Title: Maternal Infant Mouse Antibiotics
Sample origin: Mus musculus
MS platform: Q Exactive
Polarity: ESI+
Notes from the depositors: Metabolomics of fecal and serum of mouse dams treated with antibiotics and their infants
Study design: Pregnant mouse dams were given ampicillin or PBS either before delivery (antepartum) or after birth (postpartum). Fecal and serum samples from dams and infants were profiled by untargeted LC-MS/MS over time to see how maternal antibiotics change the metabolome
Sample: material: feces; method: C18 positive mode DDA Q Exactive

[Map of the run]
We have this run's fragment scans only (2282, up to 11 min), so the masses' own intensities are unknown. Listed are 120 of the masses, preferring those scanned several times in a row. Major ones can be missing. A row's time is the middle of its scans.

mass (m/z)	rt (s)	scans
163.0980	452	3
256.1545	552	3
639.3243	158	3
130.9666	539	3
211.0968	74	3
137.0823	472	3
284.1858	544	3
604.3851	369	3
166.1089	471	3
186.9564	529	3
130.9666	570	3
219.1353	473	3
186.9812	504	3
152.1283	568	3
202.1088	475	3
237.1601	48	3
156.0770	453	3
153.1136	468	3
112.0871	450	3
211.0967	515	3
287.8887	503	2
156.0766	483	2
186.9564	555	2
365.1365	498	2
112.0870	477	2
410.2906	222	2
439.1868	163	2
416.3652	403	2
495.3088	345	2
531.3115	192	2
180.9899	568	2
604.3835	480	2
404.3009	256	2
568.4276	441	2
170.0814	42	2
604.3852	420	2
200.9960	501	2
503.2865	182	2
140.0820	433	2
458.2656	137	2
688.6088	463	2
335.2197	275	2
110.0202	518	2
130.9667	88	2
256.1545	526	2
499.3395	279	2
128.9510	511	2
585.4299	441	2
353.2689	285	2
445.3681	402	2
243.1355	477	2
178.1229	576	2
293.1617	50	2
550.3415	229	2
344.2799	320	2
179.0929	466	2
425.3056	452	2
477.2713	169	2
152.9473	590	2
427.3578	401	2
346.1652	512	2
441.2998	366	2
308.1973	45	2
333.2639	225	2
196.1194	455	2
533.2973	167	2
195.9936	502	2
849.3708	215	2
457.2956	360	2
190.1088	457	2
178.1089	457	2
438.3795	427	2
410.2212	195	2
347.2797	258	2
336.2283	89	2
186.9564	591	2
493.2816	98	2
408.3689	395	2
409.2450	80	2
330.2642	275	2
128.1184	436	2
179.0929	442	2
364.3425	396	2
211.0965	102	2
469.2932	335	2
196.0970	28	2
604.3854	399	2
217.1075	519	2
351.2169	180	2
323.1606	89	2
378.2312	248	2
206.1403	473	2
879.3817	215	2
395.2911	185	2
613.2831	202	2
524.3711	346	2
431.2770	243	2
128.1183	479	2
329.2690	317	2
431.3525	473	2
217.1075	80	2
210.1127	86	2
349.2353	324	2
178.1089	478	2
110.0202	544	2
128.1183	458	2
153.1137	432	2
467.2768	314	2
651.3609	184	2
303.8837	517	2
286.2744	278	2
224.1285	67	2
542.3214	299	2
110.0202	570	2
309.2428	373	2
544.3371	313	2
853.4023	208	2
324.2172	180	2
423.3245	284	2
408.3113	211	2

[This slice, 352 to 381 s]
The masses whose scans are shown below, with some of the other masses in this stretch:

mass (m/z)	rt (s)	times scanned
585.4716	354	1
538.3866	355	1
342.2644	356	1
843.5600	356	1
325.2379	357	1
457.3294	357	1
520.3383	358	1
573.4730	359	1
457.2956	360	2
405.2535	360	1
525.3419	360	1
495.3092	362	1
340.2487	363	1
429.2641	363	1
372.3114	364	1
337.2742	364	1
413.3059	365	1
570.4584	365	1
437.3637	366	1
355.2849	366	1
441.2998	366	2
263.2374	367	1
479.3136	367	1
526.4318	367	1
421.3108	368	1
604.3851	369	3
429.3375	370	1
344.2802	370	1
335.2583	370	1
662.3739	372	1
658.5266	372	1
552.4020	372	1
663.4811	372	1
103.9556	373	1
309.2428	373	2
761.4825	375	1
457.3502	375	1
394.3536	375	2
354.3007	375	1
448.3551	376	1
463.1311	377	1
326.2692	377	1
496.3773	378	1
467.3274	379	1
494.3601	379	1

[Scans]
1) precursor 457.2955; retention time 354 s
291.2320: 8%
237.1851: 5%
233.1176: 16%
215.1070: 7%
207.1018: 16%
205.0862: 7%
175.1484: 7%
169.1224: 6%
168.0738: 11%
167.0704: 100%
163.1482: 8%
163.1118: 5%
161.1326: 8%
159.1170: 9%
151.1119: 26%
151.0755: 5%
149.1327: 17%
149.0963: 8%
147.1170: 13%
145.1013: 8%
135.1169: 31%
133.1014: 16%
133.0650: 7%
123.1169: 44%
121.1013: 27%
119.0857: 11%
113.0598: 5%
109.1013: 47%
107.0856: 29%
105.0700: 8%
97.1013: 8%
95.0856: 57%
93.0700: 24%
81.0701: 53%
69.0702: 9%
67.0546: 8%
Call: Best ion formula, uncertain: C28H41O5+.
Peak formulas, by exact mass:
  67.0546 C5H7+
  69.0702 C5H9+
  81.0701 C6H9+
  93.0700 C7H9+
  95.0856 C7H11+
  97.1013 C7H13+
  105.0700 C8H9+
  107.0856 C8H11+
  109.1013 C8H13+
  113.0598 C6H9O2+
  119.0857 C9H11+
  123.1169 C9H15+
  133.0650 C9H9O+
  133.1014 C10H13+
  135.1169 C10H15+
  145.1013 C11H13+
  147.1170 C11H15+
  149.0963 C10H13O+
  149.1327 C11H17+
  151.0755 C9H11O2+
  151.1119 C10H15O+
  159.1170 C12H15+
  161.1326 C12H17+
  163.1118 C11H15O+
  163.1482 C12H19+
  167.0704 C9H11O3+
  169.1224 C10H17O2+
  175.1484 C13H19+
  205.0862 C12H13O3+
  207.1018 C12H15O3+
  215.1070 C14H15O2+
  233.1176 C14H17O3+
  237.1851 C15H25O2+
  291.2320 C19H31O2+

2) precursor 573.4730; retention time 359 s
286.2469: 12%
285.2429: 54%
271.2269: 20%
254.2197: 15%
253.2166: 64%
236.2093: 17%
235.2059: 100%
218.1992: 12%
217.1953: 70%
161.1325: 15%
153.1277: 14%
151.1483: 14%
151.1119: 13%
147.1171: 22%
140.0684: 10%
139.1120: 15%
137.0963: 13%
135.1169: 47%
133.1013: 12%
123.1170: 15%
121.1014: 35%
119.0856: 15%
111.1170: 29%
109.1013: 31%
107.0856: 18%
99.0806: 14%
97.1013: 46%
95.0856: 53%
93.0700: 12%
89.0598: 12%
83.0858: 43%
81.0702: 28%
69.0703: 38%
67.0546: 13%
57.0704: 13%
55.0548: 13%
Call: Best ion formula, uncertain: C33H65O7+.
Peak formulas, by exact mass:
  55.0548 C4H7+
  57.0704 C4H9+
  67.0546 C5H7+
  69.0703 C5H9+
  81.0702 C6H9+
  83.0858 C6H11+
  93.0700 C7H9+
  95.0856 C7H11+
  97.1013 C7H13+
  99.0806 C6H11O+
  107.0856 C8H11+
  109.1013 C8H13+
  111.1170 C8H15+
  119.0856 C9H11+
  123.1170 C9H15+
  133.1013 C10H13+
  135.1169 C10H15+
  137.0963 C9H13O+
  139.1120 C9H15O+
  147.1171 C11H15+
  151.1119 C10H15O+
  151.1483 C11H19+
  153.1277 C10H17O+
  161.1325 C12H17+
  217.1953 C16H25+
  235.2059 C16H27O+
  253.2166 C16H29O2+
  271.2269 C16H31O3+
  285.2429 C17H33O3+

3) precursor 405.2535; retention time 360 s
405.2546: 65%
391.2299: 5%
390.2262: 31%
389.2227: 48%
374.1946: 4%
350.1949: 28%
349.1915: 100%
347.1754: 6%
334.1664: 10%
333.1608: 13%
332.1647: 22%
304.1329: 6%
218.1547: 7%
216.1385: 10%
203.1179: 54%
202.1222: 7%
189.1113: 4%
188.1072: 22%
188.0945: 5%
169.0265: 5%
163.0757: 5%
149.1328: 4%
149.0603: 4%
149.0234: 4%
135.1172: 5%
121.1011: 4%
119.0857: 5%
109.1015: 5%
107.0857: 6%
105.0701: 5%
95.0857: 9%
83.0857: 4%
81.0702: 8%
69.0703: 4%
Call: Best ion formula, uncertain: C26H33N2O2+.
Peak formulas, by exact mass:
  69.0703 C5H9+
  81.0702 C6H9+
  83.0857 C6H11+
  95.0857 C7H11+
  105.0701 C8H9+
  107.0857 C8H11+
  109.1015 C8H13+
  119.0857 C9H11+
  135.1172 C10H15+
  149.0603 C9H9O2+
  149.1328 C11H17+
  163.0757 C10H11O2+
  188.1072 C12H14NO+
  202.1222 C13H16NO+
  203.1179 C12H15N2O+
  216.1385 C14H18NO+
  218.1547 C14H20NO+
  304.1329 C20H18NO2+
  332.1647 C22H22NO2+ (loss of C4H11N)
  333.1608 C21H21N2O2+ (loss of C5H12)
  347.1754 C22H23N2O2+ (loss of C4H10)
  349.1915 C22H25N2O2+ (loss of C4H8)
  389.2227 C25H29N2O2+ (loss of CH4)
  405.2546 precursor

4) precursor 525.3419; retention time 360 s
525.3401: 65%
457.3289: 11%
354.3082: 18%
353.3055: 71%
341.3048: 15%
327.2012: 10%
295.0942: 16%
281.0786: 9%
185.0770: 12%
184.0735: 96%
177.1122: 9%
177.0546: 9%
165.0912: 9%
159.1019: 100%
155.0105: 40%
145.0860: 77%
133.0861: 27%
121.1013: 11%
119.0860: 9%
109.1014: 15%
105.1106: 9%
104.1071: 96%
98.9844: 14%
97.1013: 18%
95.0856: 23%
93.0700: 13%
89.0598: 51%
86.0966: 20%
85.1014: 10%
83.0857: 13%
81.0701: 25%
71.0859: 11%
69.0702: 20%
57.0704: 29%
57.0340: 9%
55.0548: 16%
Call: Fragments with one fitting formula: 165.0912 C10H13O2+, 159.1019 C8H15O3+, 145.0860 C7H13O3+, 133.0861 C6H13O3+, 119.0860 C9H11+, 109.1014 C8H13+, 104.1071 C5H14NO+, 97.1013 C7H13+, 95.0856 C7H11+, 93.0700 C7H9+, 89.0598 C4H9O2+, 86.0966 C5H12N+, 85.1014 C6H13+, 83.0857 C6H11+, 81.0701 C6H9+, 71.0859 C5H11+, 69.0702 C5H9+, 57.0704 C4H9+, 57.0340 C3H5O+, 55.0548 C4H7+. Possible markers: 133.0861 (polyethylene glycol unit), 104.1071 (choline), 89.0598 (polyethylene glycol unit).

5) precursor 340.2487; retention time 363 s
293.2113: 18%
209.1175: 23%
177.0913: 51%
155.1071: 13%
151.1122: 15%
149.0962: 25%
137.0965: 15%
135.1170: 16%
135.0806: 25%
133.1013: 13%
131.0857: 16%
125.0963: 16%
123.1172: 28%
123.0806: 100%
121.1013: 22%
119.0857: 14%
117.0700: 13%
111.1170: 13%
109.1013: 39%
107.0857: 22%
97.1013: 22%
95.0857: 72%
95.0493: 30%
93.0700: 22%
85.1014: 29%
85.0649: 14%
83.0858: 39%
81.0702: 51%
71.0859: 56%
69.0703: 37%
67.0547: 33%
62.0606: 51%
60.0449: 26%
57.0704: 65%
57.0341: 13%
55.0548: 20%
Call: Ion formula C19H34NO4+; adduct and structure open.
Peak formulas, by exact mass:
  55.0548 C4H7+
  57.0341 C3H5O+
  57.0704 C4H9+
  67.0547 C5H7+
  69.0703 C5H9+
  71.0859 C5H11+
  81.0702 C6H9+
  83.0858 C6H11+
  85.0649 C5H9O+
  85.1014 C6H13+
  93.0700 C7H9+
  95.0493 C6H7O+
  95.0857 C7H11+
  97.1013 C7H13+
  107.0857 C8H11+
  109.1013 C8H13+
  111.1170 C8H15+
  117.0700 C9H9+
  119.0857 C9H11+
  123.0806 C8H11O+
  123.1172 C9H15+
  125.0963 C8H13O+
  131.0857 C10H11+
  133.1013 C10H13+
  135.0806 C9H11O+
  135.1170 C10H15+
  137.0965 C9H13O+
  149.0962 C10H13O+
  151.1122 C10H15O+
  155.1071 C9H15O2+
  177.0913 C11H13O2+
  209.1175 C12H17O3+
  293.2113 C18H29O3+ (loss of CH5NO)

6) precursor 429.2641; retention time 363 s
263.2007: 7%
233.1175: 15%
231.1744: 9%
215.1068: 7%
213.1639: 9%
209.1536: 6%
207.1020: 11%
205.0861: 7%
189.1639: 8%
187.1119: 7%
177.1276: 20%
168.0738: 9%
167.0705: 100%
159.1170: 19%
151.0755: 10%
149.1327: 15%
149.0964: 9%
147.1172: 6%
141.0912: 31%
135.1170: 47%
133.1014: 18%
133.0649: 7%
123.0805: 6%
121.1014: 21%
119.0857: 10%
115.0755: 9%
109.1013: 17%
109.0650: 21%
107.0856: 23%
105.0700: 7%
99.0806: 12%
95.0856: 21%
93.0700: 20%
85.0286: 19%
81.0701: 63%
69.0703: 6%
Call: Level 4: C26H37O5+.
Peak formulas, by exact mass:
  69.0703 C5H9+
  81.0701 C6H9+
  85.0286 C4H5O2+
  93.0700 C7H9+
  95.0856 C7H11+
  99.0806 C6H11O+
  105.0700 C8H9+
  107.0856 C8H11+
  109.0650 C7H9O+
  109.1013 C8H13+
  115.0755 C6H11O2+
  119.0857 C9H11+
  123.0805 C8H11O+
  133.0649 C9H9O+
  133.1014 C10H13+
  135.1170 C10H15+
  141.0912 C8H13O2+
  147.1172 C11H15+
  149.0964 C10H13O+
  149.1327 C11H17+
  151.0755 C9H11O2+
  159.1170 C12H15+
  167.0705 C9H11O3+
  177.1276 C12H17O+
  187.1119 C13H15O+
  189.1639 C14H21+
  205.0861 C12H13O3+
  207.1020 C12H15O3+
  209.1536 C13H21O2+
  213.1639 C16H21+
  215.1068 C14H15O2+
  231.1744 C16H23O+
  233.1175 C14H17O3+
  263.2007 C17H27O2+

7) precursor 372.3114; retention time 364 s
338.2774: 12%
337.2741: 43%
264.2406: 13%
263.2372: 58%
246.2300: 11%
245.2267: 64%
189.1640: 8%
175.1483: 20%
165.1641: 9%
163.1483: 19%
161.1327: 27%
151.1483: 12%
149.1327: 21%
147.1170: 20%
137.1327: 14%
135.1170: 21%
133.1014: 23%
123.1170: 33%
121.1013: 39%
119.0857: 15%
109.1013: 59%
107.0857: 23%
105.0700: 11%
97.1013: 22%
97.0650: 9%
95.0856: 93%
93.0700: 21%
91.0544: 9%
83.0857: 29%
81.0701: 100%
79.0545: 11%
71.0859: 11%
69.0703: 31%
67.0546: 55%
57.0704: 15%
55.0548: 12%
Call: [M+NH4]+ of MG 18:2, C21H38O4; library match, given at the level the spectrum supports.
Peak formulas, by exact mass:
  71.0859 C5H11+
  79.0545 C6H7+
  81.0701 C6H9+
  83.0857 C6H11+
  91.0544 C7H7+
  93.0700 C7H9+
  95.0856 C7H11+
  97.0650 C6H9O+
  97.1013 C7H13+
  105.0700 C8H9+
  107.0857 C8H11+
  109.1013 C8H13+
  119.0857 C9H11+
  123.1170 C9H15+
  133.1014 C10H13+
  135.1170 C10H15+
  137.1327 C10H17+
  147.1170 C11H15+
  149.1327 C11H17+
  151.1483 C11H19+
  161.1327 C12H17+
  163.1483 C12H19+
  165.1641 C12H21+
  175.1483 C13H19+
  189.1640 C14H21+
  245.2267 C18H29+
  263.2372 C18H31O+
  337.2741 C21H37O3+ (loss of H2O + NH3)

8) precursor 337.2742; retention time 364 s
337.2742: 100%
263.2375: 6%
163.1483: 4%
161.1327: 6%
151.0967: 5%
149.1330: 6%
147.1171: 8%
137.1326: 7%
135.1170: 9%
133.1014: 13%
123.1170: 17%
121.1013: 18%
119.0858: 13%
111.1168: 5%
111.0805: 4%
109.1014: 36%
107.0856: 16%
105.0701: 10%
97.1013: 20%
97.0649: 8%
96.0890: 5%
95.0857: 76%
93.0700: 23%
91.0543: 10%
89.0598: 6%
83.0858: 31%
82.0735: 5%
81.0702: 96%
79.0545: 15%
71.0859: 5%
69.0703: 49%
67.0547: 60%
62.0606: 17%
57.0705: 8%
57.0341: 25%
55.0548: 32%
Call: Appears at about the same time as scan 7, and the two masses fit one molecule, C21H38O4, as [M+NH4]+ there and [M+H-H2O]+ here. So this ion is probably C21H37O3+.
Peak formulas, by exact mass:
  55.0548 C4H7+
  57.0341 C3H5O+
  57.0705 C4H9+
  67.0547 C5H7+
  69.0703 C5H9+
  71.0859 C5H11+
  79.0545 C6H7+
  81.0702 C6H9+
  83.0858 C6H11+
  91.0543 C7H7+
  93.0700 C7H9+
  95.0857 C7H11+
  97.0649 C6H9O+
  97.1013 C7H13+
  105.0701 C8H9+
  107.0856 C8H11+
  109.1014 C8H13+
  111.0805 C7H11O+
  111.1168 C8H15+
  119.0858 C9H11+
  123.1170 C9H15+
  133.1014 C10H13+
  135.1170 C10H15+
  137.1326 C10H17+
  147.1171 C11H15+
  149.1330 C11H17+
  161.1327 C12H17+
  163.1483 C12H19+
  263.2375 C18H31O+ (loss of C3H6O2)
  337.2742 precursor

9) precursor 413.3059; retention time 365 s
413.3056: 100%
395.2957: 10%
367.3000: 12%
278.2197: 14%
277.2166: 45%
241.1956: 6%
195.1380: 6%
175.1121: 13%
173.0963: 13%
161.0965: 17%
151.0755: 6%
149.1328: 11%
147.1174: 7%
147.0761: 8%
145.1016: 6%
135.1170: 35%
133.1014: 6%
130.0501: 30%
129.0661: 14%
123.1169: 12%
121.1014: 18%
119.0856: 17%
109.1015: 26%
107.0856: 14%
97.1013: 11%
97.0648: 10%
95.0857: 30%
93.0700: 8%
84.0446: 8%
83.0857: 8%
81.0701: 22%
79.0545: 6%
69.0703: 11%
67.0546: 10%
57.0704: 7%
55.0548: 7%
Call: Ion formula C27H41O3+; adduct and structure open.
Peak formulas, by exact mass:
  55.0548 C4H7+
  57.0704 C4H9+
  67.0546 C5H7+
  69.0703 C5H9+
  79.0545 C6H7+
  81.0701 C6H9+
  83.0857 C6H11+
  93.0700 C7H9+
  95.0857 C7H11+
  97.0648 C6H9O+
  97.1013 C7H13+
  107.0856 C8H11+
  109.1015 C8H13+
  119.0856 C9H11+
  123.1169 C9H15+
  133.1014 C10H13+
  135.1170 C10H15+
  145.1016 C11H13+
  147.1174 C11H15+
  149.1328 C11H17+
  151.0755 C9H11O2+
  161.0965 C11H13O+
  173.0963 C12H13O+
  175.1121 C12H15O+
  195.1380 C12H19O2+
  241.1956 C18H25+
  277.2166 C18H29O2+
  367.3000 C26H39O+ (loss of CH2O2)
  395.2957 C27H39O2+ (loss of H2O)
  413.3056 precursor

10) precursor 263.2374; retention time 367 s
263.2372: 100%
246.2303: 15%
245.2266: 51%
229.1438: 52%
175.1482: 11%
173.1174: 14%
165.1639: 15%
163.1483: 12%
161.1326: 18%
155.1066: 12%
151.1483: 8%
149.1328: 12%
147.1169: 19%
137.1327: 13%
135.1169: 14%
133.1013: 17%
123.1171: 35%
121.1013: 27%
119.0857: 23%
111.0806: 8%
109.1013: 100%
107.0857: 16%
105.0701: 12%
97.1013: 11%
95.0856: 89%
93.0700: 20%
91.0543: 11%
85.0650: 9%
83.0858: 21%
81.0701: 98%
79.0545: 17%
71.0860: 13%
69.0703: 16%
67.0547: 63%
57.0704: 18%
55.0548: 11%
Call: Ion formula C18H31O+; adduct and structure open. Class: Fatty Acyls.
Peak formulas, by exact mass:
  55.0548 C4H7+
  57.0704 C4H9+
  67.0547 C5H7+
  69.0703 C5H9+
  71.0860 C5H11+
  79.0545 C6H7+
  81.0701 C6H9+
  83.0858 C6H11+
  85.0650 C5H9O+
  91.0543 C7H7+
  93.0700 C7H9+
  95.0856 C7H11+
  97.1013 C7H13+
  105.0701 C8H9+
  107.0857 C8H11+
  109.1013 C8H13+
  111.0806 C7H11O+
  119.0857 C9H11+
  123.1171 C9H15+
  133.1013 C10H13+
  135.1169 C10H15+
  137.1327 C10H17+
  147.1169 C11H15+
  149.1328 C11H17+
  151.1483 C11H19+
  161.1326 C12H17+
  163.1483 C12H19+
  165.1639 C12H21+ (loss of C6H10O)
  175.1482 C13H19+ (loss of C5H12O)
  245.2266 C18H29+ (loss of H2O)
  263.2372 precursor

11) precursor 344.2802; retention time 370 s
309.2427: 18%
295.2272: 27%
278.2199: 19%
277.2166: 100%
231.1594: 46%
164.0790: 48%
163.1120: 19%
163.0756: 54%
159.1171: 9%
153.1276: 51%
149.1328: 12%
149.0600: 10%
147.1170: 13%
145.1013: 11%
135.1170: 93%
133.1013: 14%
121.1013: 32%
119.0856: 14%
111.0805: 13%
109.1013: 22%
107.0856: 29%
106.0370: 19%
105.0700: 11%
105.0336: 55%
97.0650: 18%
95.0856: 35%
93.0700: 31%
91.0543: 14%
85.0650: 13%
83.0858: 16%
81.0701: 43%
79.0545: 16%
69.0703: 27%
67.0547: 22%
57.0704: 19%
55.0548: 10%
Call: Likely formula C19H34O4 ([M+NH4]+, ion C19H38NO4+).
Peak formulas, by exact mass:
  55.0548 C4H7+
  57.0704 C4H9+
  67.0547 C5H7+
  69.0703 C5H9+
  79.0545 C6H7+
  81.0701 C6H9+
  83.0858 C6H11+
  85.0650 C5H9O+
  91.0543 C7H7+
  93.0700 C7H9+
  95.0856 C7H11+
  97.0650 C6H9O+
  105.0336 C7H5O+
  105.0700 C8H9+
  107.0856 C8H11+
  109.1013 C8H13+
  111.0805 C7H11O+
  119.0856 C9H11+
  133.1013 C10H13+
  135.1170 C10H15+
  145.1013 C11H13+
  147.1170 C11H15+
  149.0600 C9H9O2+
  149.1328 C11H17+
  153.1276 C10H17O+
  159.1171 C12H15+
  163.0756 C10H11O2+
  163.1120 C11H15O+
  231.1594 C12H23O4+
  277.2166 C18H29O2+
  295.2272 C18H31O3+
  309.2427 C19H33O3+ (loss of H2O + NH3)

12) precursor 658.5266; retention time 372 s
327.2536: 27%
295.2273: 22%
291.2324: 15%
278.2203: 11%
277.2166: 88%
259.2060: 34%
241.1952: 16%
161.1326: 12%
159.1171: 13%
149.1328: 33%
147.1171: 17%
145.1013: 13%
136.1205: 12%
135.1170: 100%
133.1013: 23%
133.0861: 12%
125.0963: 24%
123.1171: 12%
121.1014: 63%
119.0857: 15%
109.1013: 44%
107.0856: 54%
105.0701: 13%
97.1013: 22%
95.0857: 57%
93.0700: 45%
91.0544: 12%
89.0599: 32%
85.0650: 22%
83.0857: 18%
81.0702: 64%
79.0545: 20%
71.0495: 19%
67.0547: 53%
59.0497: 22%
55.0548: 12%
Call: Likely formula C37H68O8 ([M+NH4]+, ion C37H72NO8+).
Peak formulas, by exact mass:
  55.0548 C4H7+
  59.0497 C3H7O+
  67.0547 C5H7+
  71.0495 C4H7O+
  79.0545 C6H7+
  81.0702 C6H9+
  83.0857 C6H11+
  85.0650 C5H9O+
  91.0544 C7H7+
  93.0700 C7H9+
  95.0857 C7H11+
  97.1013 C7H13+
  105.0701 C8H9+
  107.0856 C8H11+
  109.1013 C8H13+
  119.0857 C9H11+
  123.1171 C9H15+
  125.0963 C8H13O+
  133.1013 C10H13+
  135.1170 C10H15+
  145.1013 C11H13+
  147.1171 C11H15+
  149.1328 C11H17+
  159.1171 C12H15+
  161.1326 C12H17+
  241.1952 C18H25+
  259.2060 C18H27O+
  277.2166 C18H29O2+
  291.2324 C19H31O2+
  295.2273 C18H31O3+
  327.2536 C19H35O4+

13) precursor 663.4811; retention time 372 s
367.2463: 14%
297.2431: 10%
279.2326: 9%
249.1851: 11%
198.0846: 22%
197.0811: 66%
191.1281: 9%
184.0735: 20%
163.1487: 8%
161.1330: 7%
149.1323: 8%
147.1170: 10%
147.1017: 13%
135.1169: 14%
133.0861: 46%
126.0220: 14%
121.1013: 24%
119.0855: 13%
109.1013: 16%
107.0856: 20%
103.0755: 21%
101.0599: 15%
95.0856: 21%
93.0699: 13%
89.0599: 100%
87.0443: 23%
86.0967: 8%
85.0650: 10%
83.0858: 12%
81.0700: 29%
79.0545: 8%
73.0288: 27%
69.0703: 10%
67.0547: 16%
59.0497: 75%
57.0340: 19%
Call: Elutes with scan 12, and the two masses fit one molecule, C37H68O8, as [M+NH4]+ there and [M+Na]+ here. So this ion is probably C37H68NaO8+.
Peak formulas, by exact mass:
  57.0340 C3H5O+
  59.0497 C3H7O+
  67.0547 C5H7+
  69.0703 C5H9+
  73.0288 C3H5O2+
  79.0545 C6H7+
  81.0700 C6H9+
  83.0858 C6H11+
  85.0650 C5H9O+
  87.0443 C4H7O2+
  93.0699 C7H9+
  95.0856 C7H11+
  101.0599 C5H9O2+
  103.0755 C5H11O2+
  107.0856 C8H11+
  109.1013 C8H13+
  119.0855 C9H11+
  135.1169 C10H15+
  147.1017 C7H15O3+
  147.1170 C11H15+
  149.1323 C11H17+
  161.1330 C12H17+
  163.1487 C12H19+
  191.1281 C9H19O4+
  197.0811 C10H13O4+
  249.1851 C16H25O2+
  279.2326 C18H31O2+
  297.2431 C18H33O3+
  367.2463 C19H36NaO5+

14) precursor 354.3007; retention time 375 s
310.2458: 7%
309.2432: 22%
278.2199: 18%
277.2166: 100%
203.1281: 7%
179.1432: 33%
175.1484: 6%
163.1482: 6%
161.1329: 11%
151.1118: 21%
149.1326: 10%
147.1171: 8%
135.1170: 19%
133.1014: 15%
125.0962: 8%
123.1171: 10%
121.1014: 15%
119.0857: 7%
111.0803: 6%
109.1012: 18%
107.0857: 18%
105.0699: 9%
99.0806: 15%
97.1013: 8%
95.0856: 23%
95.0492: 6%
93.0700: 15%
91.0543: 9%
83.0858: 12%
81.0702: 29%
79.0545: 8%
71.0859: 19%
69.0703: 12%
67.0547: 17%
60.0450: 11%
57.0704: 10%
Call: Ion formula C21H40NO3+; adduct and structure open.
Peak formulas, by exact mass:
  57.0704 C4H9+
  67.0547 C5H7+
  69.0703 C5H9+
  71.0859 C5H11+
  79.0545 C6H7+
  81.0702 C6H9+
  83.0858 C6H11+
  91.0543 C7H7+
  93.0700 C7H9+
  95.0492 C6H7O+
  95.0856 C7H11+
  97.1013 C7H13+
  99.0806 C6H11O+
  105.0699 C8H9+
  107.0857 C8H11+
  109.1012 C8H13+
  111.0803 C7H11O+
  119.0857 C9H11+
  123.1171 C9H15+
  125.0962 C8H13O+
  133.1014 C10H13+
  135.1170 C10H15+
  147.1171 C11H15+
  149.1326 C11H17+
  151.1118 C10H15O+
  161.1329 C12H17+
  163.1482 C12H19+
  175.1484 C13H19+
  179.1432 C12H19O+
  277.2166 C18H29O2+
  309.2432 C19H33O3+ (loss of C2H7N)

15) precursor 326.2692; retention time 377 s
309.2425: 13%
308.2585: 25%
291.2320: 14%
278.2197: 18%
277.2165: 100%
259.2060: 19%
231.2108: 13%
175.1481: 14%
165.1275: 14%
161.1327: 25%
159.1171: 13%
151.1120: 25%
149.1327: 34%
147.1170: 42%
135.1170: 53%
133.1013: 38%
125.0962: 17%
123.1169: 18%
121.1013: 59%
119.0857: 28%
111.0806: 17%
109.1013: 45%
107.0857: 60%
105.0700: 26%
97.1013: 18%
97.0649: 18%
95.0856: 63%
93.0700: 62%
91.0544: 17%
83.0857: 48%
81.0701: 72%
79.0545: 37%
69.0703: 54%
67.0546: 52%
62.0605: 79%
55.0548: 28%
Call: Ion formula C19H36NO3+; adduct and structure open.
Peak formulas, by exact mass:
  55.0548 C4H7+
  62.0605 C2H8NO+
  67.0546 C5H7+
  69.0703 C5H9+
  79.0545 C6H7+
  81.0701 C6H9+
  83.0857 C6H11+
  91.0544 C7H7+
  93.0700 C7H9+
  95.0856 C7H11+
  97.0649 C6H9O+
  97.1013 C7H13+
  105.0700 C8H9+
  107.0857 C8H11+
  109.1013 C8H13+
  111.0806 C7H11O+
  119.0857 C9H11+
  123.1169 C9H15+
  125.0962 C8H13O+
  133.1013 C10H13+
  135.1170 C10H15+
  147.1170 C11H15+
  149.1327 C11H17+
  151.1120 C10H15O+
  159.1171 C12H15+
  161.1327 C12H17+
  165.1275 C11H17O+
  175.1481 C13H19+
  231.2108 C17H27+
  259.2060 C18H27O+
  277.2165 C18H29O2+
  291.2320 C19H31O2+ (loss of H2O + NH3)
  308.2585 C19H34NO2+ (loss of H2O)
  309.2425 C19H33O3+ (loss of NH3)

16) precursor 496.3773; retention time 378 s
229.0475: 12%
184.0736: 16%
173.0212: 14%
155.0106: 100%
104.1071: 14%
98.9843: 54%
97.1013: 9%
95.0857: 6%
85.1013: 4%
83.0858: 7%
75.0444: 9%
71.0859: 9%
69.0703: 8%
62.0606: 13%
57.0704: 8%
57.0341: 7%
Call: Lipid LPE O-20:0 (C25H54NO6P, [M+H]+); chains and positions are not fixed.
Peak formulas, by exact mass:
  57.0341 C3H5O+
  57.0704 C4H9+
  62.0606 C2H8NO+
  69.0703 C5H9+
  71.0859 C5H11+
  75.0444 C3H7O2+
  83.0858 C6H11+
  85.1013 C6H13+
  95.0857 C7H11+
  97.1013 C7H13+
  98.9843 H4O4P+
  104.1071 C5H14NO+
  155.0106 C3H8O5P+
  173.0212 C3H10O6P+
  184.0736 C5H15NO4P+

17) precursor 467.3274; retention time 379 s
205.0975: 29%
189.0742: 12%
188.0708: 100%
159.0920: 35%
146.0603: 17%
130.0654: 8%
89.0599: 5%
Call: Ion formula C29H43N2O3+; adduct and structure open.
Peak formulas, by exact mass:
  130.0654 C9H8N+
  146.0603 C9H8NO+
  159.0920 C10H11N2+
  188.0708 C11H10NO2+
  205.0975 C11H13N2O2+

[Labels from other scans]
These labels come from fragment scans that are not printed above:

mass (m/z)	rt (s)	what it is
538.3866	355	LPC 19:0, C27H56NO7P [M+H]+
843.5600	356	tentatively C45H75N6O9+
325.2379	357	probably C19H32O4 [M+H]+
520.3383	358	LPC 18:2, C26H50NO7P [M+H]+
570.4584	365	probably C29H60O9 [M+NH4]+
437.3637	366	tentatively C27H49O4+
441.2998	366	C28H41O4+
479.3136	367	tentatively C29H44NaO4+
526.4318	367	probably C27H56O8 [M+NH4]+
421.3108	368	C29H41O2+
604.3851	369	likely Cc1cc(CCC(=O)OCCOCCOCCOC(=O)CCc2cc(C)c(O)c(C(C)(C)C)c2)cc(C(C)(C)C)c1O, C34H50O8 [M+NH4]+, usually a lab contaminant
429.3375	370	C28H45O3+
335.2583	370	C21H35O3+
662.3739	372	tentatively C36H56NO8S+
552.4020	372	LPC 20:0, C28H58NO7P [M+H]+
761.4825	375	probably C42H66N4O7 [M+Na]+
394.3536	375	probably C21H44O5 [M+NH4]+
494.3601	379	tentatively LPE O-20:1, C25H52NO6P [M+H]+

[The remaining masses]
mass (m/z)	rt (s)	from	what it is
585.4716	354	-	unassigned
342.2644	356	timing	probably [M+NH4]+ of the molecule that gives 325.2379 (C19H32O4)
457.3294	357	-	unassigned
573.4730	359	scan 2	tentatively C33H65O7+
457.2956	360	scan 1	tentatively C28H41O5+
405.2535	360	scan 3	tentatively C26H33N2O2+
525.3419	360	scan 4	unassigned
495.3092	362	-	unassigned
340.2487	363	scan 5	C19H34NO4+
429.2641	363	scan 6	C26H37O5+
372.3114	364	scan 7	putatively MG 18:2, C21H38O4 [M+NH4]+
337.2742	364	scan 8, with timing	probably [M+H-H2O]+ of the molecule that gives 372.3114 (putatively MG 18:2)
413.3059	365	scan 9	C27H41O3+
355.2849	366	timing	probably [M+H]+ of the molecule that gives 372.3114 (putatively MG 18:2)
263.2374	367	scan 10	C18H31O+
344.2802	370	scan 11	probably C19H34O4 [M+NH4]+
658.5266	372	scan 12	probably C37H68O8 [M+NH4]+
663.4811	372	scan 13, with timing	probably [M+Na]+ of the molecule that gives 658.5266 (C37H68O8)
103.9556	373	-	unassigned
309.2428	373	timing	probably [M+H-H2O]+ of the molecule that gives 344.2802 (C19H34O4)
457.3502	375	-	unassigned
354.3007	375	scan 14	C21H40NO3+
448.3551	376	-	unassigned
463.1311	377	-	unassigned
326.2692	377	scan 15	C19H36NO3+
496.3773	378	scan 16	LPE O-20:0, C25H54NO6P [M+H]+
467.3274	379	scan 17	C29H43N2O3+

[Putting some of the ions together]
- At 357 s, 2 masses probably come from one molecule, C19H32O4: 325.2379 [M+H]+ and 342.2644 [M+NH4]+.
- At 364 s, 3 masses probably come from one molecule, putatively MG 18:2 (C21H38O4): 372.3114 [M+NH4]+, 355.2849 [M+H]+ and 337.2742 [M+H-H2O]+.
- At 370 s, 2 masses probably come from one molecule, C19H34O4: 344.2802 [M+NH4]+ and 309.2428 [M+H-H2O]+.
- At 372 s, 2 masses probably come from one molecule, C37H68O8: 658.5266 [M+NH4]+ and 663.4811 [M+Na]+.